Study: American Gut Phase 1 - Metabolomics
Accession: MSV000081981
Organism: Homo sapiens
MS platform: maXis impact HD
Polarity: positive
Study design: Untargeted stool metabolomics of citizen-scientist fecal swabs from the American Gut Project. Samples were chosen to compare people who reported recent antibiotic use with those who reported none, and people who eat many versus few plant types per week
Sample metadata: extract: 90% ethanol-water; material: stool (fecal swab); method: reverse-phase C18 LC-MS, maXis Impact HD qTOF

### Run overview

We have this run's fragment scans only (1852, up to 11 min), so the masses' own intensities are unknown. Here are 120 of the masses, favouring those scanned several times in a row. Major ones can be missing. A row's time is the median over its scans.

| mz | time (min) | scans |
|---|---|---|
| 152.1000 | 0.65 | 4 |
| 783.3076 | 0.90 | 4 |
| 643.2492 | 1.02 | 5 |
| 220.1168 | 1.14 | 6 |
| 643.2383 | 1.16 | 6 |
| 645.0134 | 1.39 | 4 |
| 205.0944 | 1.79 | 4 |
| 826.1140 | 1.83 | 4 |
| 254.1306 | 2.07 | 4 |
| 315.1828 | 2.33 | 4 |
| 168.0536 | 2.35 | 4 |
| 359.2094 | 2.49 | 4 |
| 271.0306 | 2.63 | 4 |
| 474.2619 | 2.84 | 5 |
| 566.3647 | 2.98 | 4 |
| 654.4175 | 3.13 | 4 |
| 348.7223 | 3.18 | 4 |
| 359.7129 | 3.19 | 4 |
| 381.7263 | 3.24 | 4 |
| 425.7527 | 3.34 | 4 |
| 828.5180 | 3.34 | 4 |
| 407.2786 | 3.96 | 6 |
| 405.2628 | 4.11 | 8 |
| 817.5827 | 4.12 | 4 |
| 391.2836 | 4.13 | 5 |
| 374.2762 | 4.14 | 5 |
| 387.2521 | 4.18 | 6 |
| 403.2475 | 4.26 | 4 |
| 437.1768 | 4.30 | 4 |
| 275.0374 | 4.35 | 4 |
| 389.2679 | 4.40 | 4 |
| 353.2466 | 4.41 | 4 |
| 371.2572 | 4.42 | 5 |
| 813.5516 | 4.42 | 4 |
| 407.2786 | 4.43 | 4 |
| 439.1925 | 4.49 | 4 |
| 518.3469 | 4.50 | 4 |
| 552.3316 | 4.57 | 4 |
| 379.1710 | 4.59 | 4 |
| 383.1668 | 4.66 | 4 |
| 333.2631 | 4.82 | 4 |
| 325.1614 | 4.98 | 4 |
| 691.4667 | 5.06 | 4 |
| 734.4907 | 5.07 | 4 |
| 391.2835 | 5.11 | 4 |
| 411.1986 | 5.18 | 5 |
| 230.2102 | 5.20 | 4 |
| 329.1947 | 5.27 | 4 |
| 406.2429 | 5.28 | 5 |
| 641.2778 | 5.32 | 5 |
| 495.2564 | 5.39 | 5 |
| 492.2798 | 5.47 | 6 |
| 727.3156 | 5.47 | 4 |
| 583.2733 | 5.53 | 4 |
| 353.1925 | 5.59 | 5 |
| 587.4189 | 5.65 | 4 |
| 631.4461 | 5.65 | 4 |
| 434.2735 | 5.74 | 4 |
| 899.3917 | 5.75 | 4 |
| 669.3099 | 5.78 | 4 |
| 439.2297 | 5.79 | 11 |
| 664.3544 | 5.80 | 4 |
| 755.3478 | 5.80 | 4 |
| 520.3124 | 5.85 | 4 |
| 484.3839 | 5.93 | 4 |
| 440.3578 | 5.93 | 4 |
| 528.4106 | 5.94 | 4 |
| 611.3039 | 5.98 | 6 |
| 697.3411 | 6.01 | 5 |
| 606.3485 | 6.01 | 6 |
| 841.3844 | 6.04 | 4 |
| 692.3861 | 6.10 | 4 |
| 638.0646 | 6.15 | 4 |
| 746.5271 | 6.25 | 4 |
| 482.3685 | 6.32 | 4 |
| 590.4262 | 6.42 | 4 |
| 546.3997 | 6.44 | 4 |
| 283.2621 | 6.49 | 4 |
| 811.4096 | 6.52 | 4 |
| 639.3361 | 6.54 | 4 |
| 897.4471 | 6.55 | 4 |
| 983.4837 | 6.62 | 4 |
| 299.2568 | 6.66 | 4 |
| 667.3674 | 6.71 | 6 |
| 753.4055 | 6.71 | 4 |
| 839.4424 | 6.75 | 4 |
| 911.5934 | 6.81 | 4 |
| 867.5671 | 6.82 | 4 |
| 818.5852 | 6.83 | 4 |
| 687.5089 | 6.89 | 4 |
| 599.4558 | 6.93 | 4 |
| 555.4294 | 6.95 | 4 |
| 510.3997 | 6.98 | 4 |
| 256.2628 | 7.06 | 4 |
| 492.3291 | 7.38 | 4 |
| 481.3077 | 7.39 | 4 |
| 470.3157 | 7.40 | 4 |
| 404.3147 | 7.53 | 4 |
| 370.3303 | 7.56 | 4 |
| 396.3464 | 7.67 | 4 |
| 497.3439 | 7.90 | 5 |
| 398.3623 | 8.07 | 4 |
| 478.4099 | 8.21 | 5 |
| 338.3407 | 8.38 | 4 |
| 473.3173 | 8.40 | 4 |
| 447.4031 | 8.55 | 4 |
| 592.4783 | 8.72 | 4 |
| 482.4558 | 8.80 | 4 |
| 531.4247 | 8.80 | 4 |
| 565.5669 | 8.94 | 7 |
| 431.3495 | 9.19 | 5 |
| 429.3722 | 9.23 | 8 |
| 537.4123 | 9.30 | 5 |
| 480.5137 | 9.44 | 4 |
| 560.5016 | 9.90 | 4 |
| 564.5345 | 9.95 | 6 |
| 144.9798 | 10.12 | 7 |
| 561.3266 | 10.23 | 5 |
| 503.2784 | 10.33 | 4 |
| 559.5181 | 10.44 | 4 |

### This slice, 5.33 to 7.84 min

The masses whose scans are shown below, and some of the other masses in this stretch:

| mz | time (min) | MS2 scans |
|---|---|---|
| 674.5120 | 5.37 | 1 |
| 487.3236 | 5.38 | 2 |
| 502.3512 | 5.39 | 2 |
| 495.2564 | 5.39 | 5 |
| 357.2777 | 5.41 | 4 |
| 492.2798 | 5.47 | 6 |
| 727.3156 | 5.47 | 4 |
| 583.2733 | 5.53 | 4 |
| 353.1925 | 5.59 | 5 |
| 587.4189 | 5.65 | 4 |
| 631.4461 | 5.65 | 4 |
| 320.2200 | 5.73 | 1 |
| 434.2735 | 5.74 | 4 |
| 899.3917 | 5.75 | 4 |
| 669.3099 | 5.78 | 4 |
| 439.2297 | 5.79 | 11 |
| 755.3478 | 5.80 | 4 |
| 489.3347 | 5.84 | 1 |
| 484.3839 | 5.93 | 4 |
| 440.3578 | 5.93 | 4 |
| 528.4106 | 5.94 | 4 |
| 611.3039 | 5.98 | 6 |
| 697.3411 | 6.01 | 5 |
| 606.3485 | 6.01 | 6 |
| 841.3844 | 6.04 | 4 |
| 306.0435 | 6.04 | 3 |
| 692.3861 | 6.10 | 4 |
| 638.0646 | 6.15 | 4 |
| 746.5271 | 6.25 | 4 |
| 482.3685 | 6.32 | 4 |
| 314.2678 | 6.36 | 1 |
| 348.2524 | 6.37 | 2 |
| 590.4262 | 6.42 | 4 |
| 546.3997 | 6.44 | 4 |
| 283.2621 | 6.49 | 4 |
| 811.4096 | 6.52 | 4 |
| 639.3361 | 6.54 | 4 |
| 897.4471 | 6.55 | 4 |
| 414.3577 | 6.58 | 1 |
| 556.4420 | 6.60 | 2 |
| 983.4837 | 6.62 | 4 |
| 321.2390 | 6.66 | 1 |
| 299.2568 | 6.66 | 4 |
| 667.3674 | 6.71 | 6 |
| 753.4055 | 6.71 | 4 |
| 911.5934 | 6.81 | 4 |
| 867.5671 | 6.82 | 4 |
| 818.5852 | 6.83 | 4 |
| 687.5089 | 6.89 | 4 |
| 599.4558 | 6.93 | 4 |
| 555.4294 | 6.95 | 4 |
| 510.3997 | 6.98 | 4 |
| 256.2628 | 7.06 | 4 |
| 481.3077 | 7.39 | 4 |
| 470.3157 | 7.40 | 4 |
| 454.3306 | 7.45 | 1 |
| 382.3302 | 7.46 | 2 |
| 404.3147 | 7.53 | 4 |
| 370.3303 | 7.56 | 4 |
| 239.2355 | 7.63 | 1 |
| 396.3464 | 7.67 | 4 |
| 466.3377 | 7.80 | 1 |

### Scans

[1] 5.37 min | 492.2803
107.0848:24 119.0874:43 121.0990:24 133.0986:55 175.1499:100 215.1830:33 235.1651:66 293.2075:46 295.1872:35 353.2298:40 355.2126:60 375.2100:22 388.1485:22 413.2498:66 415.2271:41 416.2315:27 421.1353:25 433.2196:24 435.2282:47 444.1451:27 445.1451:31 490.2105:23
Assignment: Tentative composition C30H36F2N3O+. A better scan would help confirm this.

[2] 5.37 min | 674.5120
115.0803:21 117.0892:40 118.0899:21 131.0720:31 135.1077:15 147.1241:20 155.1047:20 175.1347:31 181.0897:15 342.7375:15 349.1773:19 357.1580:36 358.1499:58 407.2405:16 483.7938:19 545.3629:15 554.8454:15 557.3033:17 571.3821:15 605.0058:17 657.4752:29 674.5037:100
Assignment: Tentative composition C44H68NO4+. This ion alone may not settle the call.

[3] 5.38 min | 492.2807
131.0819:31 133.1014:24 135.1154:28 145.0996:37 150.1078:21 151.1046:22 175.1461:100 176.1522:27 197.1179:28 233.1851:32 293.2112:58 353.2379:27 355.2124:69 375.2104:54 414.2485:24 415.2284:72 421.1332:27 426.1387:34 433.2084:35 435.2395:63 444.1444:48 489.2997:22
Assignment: The ion is C23H42NO10+. A better scan would help confirm this.

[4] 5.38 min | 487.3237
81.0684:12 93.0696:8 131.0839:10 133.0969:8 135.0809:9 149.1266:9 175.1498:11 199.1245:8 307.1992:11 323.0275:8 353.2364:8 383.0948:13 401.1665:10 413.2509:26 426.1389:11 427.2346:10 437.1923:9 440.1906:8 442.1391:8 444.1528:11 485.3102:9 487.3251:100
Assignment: Fragments with one fitting formula: 149.1266 C6H17N2O2+, 131.0839 C10H11+, 93.0696 C7H9+.

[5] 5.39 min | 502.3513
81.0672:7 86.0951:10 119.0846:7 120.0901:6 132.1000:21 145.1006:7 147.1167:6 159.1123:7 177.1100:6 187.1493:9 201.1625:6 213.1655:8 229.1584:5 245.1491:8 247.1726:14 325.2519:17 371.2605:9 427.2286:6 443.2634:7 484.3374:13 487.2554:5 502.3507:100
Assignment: Tentative composition C30H48NO5+.

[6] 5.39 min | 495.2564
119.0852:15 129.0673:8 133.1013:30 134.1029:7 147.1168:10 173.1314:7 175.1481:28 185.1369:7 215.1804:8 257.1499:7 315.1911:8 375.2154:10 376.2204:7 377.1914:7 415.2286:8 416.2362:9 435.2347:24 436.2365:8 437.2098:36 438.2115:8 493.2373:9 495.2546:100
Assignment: Tentative composition C26H39O9+.

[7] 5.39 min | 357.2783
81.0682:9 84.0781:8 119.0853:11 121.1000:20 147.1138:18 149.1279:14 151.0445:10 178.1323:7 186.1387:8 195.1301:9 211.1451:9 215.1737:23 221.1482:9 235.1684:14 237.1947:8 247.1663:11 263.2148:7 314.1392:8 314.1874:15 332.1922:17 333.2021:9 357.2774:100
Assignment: Tentative composition C24H37O2+.

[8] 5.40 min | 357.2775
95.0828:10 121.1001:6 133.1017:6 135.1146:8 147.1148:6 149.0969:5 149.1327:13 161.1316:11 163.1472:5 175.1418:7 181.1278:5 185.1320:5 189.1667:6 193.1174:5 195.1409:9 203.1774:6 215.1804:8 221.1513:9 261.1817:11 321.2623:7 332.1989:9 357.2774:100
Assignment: The ion is C24H37O2+.

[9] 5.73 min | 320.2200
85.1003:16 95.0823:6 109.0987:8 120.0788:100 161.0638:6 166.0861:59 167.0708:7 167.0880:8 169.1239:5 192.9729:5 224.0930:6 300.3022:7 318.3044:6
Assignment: Formula candidates: C19H30NO3+, score 0.53. If right, neutral C19H29NO3, [M+H]+. Assuming C19H30NO3+: peaks explained: 166.0861 C9H12NO2+, 120.0788 C8H10N+, 85.1003 C6H13+. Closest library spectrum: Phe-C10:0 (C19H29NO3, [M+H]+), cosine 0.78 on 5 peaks; too weak to name it.

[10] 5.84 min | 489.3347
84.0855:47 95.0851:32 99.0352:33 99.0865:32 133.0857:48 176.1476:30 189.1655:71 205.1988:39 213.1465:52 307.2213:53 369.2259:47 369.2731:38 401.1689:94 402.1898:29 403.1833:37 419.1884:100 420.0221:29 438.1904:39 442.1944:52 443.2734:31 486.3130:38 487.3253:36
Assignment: Fragments with one fitting formula: 95.0851 C7H11+.

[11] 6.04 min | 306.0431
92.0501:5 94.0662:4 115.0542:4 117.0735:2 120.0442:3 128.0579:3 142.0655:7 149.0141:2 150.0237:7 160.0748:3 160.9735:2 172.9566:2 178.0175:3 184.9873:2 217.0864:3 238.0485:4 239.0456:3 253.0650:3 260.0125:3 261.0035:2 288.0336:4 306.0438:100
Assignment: C16H14Cl2NO+; most likely C16H13Cl2NO as [M+H]+. No structure assigned.

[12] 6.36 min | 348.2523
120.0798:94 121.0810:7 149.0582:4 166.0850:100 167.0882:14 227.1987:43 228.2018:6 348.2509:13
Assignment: The ion is C21H34NO3+. (p = 1.00). Class: Carboxylic acids and derivatives.
Peaks: m/z 348.2509 C21H34NO3+ (precursor) | m/z 227.1987 C14H27O2+ (loss of C7H7NO) | m/z 166.0850 C9H12NO2+ (loss of C12H22O) | m/z 149.0582 C9H9O2+ (loss of C12H25NO) | m/z 120.0798 C8H10N+

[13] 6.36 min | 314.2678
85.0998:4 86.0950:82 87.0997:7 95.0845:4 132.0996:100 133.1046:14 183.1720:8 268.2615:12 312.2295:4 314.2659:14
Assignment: C18H36NO3+; most likely C18H35NO3 as [M+H]+. No structure assigned. (p = 0.97). Class: Carboxylic acids and derivatives.
Peaks: m/z 314.2659 C18H36NO3+ (precursor) | m/z 268.2615 C17H34NO+ (loss of CH2O2) | m/z 183.1720 C12H23O+ (loss of C6H13NO2) | m/z 132.0996 C6H14NO2+ (loss of C12H22O) | m/z 95.0845 C7H11+ | m/z 86.0950 C5H12N+ | m/z 85.0998 C6H13+

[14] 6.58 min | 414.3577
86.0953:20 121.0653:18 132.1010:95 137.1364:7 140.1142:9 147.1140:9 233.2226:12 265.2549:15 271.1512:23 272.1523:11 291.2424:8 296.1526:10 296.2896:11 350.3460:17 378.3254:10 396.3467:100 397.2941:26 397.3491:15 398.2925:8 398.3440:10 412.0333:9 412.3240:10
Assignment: The ion is C24H48NO4+. (p = 0.99).
Peaks: m/z 396.3467 C24H46NO3+ (loss of H2O) | m/z 132.1010 C6H14NO2+ | m/z 86.0953 C5H12N+

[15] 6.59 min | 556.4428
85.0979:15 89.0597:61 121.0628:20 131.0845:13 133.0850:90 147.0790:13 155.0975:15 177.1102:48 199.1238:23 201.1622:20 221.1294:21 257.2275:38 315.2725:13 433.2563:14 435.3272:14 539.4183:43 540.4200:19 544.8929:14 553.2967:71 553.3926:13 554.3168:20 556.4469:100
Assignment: Fragments with one fitting formula: 131.0845 C10H11+, 89.0597 C4H9O2+.

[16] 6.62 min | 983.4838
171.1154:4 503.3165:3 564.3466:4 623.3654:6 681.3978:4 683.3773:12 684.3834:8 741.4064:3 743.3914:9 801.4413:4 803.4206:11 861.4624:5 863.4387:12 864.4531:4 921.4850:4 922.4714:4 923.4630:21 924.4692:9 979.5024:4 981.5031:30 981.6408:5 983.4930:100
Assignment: Mass differences fit C2H4O2 to 923.4630, C6H12O6 to 803.4206. Fragments with one fitting formula: 171.1154 C13H15+.

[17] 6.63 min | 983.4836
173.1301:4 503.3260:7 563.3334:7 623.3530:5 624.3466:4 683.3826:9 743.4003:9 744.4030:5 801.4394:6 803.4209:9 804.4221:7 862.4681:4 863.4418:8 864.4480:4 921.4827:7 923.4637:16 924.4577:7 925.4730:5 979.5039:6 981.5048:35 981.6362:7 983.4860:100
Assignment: Mass differences fit C6H12O6 to 803.4209.

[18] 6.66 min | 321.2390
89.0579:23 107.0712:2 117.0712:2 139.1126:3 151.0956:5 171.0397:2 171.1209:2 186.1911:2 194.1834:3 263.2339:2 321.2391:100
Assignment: The ion is C18H34NaO3+. This ion alone may not settle the call. (p = 0.98)

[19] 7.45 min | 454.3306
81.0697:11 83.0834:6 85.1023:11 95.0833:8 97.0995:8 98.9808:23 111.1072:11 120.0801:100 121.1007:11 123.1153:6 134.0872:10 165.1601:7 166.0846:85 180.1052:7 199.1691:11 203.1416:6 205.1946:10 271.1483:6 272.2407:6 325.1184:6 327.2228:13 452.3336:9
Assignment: C29H44NO3+; most likely C29H43NO3 as [M+H]+. No structure assigned. (p = 0.95). Class: Carboxylic acids and derivatives.
Peaks: m/z 205.1946 C15H25+ | m/z 203.1416 C14H19O+ | m/z 199.1691 C12H23O2+ | m/z 166.0846 C9H12NO2+ | m/z 123.1153 C9H15+ | m/z 121.1007 C9H13+ | m/z 120.0801 C8H10N+ | m/z 97.0995 C7H13+ | m/z 81.0697 C6H9+

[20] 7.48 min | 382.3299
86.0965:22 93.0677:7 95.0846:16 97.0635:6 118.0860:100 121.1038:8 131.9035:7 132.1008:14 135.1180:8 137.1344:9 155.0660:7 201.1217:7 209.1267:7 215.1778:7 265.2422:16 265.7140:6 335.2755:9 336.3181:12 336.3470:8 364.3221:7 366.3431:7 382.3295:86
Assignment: C23H44NO3+; most likely C23H43NO3 as [M+H]+. No structure assigned. (p = 0.98). Class: Carboxylic acids and derivatives.
Peaks: m/z 382.3295 C23H44NO3+ (precursor) | m/z 132.1008 C6H14NO2+ | m/z 118.0860 C5H12NO2+ | m/z 97.0635 C6H9O+ | m/z 95.0846 C7H11+ | m/z 86.0965 C5H12N+

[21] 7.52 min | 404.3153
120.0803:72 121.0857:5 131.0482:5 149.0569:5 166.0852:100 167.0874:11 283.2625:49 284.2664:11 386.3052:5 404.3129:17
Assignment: Comes out with scan 20, and together they fit one molecule, C23H43NO3, as [M+H]+ there and [M+Na]+ here. Without that clue: Level 3: C25H41NO3 | [M+H]+ | Phe-C16:0 or isomer | CCCCCCCCCCCCCCCC(=O)NC(Cc1ccccc1)C(=O)O Branching and double-bond position are not determined by this spectrum.
Peaks: m/z 404.3129 C25H42NO3+ (precursor) | m/z 283.2625 C18H35O2+ (loss of C7H7NO) | m/z 166.0852 C9H12NO2+ | m/z 120.0803 C8H10N+

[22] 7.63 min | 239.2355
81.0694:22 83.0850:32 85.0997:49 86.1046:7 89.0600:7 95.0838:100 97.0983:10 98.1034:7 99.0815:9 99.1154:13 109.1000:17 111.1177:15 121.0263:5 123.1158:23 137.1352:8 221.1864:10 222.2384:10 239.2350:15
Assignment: The ion is C16H31O+. (p = 1.00). Class: Fatty Acyls.
Peaks: m/z 239.2350 C16H31O+ (precursor) | m/z 123.1158 C9H15+ (loss of C7H16O) | m/z 109.1000 C8H13+ (loss of C8H18O) | m/z 99.1154 C7H15+ (loss of C9H16O) | m/z 95.0838 C7H11+ (loss of C9H20O) | m/z 85.0997 C6H13+ (loss of C10H18O) | m/z 83.0850 C6H11+ (loss of C10H20O) | m/z 81.0694 C6H9+ (loss of C10H22O)

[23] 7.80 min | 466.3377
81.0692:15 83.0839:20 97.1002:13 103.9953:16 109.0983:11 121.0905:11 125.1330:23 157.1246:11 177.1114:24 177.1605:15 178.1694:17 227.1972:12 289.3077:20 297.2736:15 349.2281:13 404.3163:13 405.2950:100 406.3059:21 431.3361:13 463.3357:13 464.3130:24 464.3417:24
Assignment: Fragments with one fitting formula: 97.1002 C7H13+, 83.0839 C6H11+, 81.0692 C6H9+.

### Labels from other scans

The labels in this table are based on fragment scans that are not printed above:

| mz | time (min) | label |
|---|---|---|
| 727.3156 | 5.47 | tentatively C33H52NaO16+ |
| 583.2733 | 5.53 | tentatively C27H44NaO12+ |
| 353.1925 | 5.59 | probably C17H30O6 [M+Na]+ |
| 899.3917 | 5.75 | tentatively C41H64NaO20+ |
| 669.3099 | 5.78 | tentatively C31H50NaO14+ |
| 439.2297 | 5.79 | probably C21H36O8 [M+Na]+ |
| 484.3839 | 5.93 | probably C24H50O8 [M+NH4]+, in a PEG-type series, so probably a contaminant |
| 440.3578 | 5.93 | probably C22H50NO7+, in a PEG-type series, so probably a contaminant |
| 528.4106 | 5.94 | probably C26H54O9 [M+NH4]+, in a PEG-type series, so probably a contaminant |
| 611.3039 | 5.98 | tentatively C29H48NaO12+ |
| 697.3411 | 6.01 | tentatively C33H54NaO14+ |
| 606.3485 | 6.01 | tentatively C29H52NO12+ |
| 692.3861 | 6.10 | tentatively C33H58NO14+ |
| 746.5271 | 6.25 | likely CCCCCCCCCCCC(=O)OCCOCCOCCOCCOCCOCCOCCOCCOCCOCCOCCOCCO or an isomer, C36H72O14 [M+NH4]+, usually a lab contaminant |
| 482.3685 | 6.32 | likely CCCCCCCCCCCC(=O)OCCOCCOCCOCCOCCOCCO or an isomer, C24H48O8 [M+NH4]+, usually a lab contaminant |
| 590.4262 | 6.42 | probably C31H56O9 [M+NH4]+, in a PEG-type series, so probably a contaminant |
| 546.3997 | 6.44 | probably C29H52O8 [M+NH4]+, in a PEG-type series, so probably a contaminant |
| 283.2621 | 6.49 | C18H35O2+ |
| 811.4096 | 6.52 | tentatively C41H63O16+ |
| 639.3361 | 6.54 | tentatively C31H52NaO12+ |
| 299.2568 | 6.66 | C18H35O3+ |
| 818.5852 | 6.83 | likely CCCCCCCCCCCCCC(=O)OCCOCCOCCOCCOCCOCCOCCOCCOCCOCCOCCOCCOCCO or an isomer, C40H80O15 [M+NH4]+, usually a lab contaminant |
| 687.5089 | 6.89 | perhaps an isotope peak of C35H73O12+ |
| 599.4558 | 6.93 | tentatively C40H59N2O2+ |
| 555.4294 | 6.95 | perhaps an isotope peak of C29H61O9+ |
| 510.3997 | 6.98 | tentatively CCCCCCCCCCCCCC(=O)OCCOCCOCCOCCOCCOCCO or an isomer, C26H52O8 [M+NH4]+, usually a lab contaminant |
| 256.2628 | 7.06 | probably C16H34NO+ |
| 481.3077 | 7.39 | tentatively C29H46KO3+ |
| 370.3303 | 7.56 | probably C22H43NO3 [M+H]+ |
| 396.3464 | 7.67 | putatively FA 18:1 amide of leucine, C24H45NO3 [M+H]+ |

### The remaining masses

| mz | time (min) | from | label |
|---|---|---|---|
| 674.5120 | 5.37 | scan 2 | tentatively C44H68NO4+ |
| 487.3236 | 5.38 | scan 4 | unassigned |
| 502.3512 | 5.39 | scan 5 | tentatively C30H48NO5+ |
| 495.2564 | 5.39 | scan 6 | tentatively C26H39O9+ |
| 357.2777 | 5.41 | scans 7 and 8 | tentatively C24H37O2+ |
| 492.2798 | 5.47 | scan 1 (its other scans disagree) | tentatively C30H36F2N3O+ |
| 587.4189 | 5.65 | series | likely a PEG-type polymer or detergent, one of a series with steps of C2H4O |
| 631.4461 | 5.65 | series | likely a PEG-type polymer or detergent, one of a series with steps of C2H4O |
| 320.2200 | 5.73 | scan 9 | unassigned |
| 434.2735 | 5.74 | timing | probably [M+NH4]+ of the molecule that gives 439.2297 (C21H36O8) |
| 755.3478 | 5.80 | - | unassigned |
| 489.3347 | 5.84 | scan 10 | unassigned |
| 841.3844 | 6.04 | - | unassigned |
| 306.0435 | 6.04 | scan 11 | probably C16H13Cl2NO [M+H]+ |
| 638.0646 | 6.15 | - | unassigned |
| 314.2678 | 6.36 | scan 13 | probably C18H35NO3 [M+H]+ |
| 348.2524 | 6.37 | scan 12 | C21H34NO3+ |
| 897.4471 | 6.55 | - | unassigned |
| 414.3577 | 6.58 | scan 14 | C24H48NO4+ |
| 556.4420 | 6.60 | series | likely a PEG-type polymer or detergent, one of a series with steps of C2H4O |
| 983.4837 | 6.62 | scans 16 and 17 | unassigned |
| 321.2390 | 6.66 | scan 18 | probably C18H34NaO3+ |
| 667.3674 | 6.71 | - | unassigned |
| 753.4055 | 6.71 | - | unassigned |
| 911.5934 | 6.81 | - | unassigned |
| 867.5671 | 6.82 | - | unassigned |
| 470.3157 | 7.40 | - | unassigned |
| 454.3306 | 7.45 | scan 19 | probably C29H43NO3 [M+H]+ |
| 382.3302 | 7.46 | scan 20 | probably C23H43NO3 [M+H]+ |
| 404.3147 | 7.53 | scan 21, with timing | tentatively Phe-C16:0 or an isomer, C25H41NO3 [M+H]+, though it may just be [M+Na]+ of the molecule that gives 382.3302 (C23H43NO3) |
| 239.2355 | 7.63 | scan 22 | C16H31O+ |
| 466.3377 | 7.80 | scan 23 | unassigned |

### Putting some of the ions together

- At 5.79 min, 2 masses probably come from one molecule, C21H36O8: 439.2297 [M+Na]+ and 434.2735 [M+NH4]+.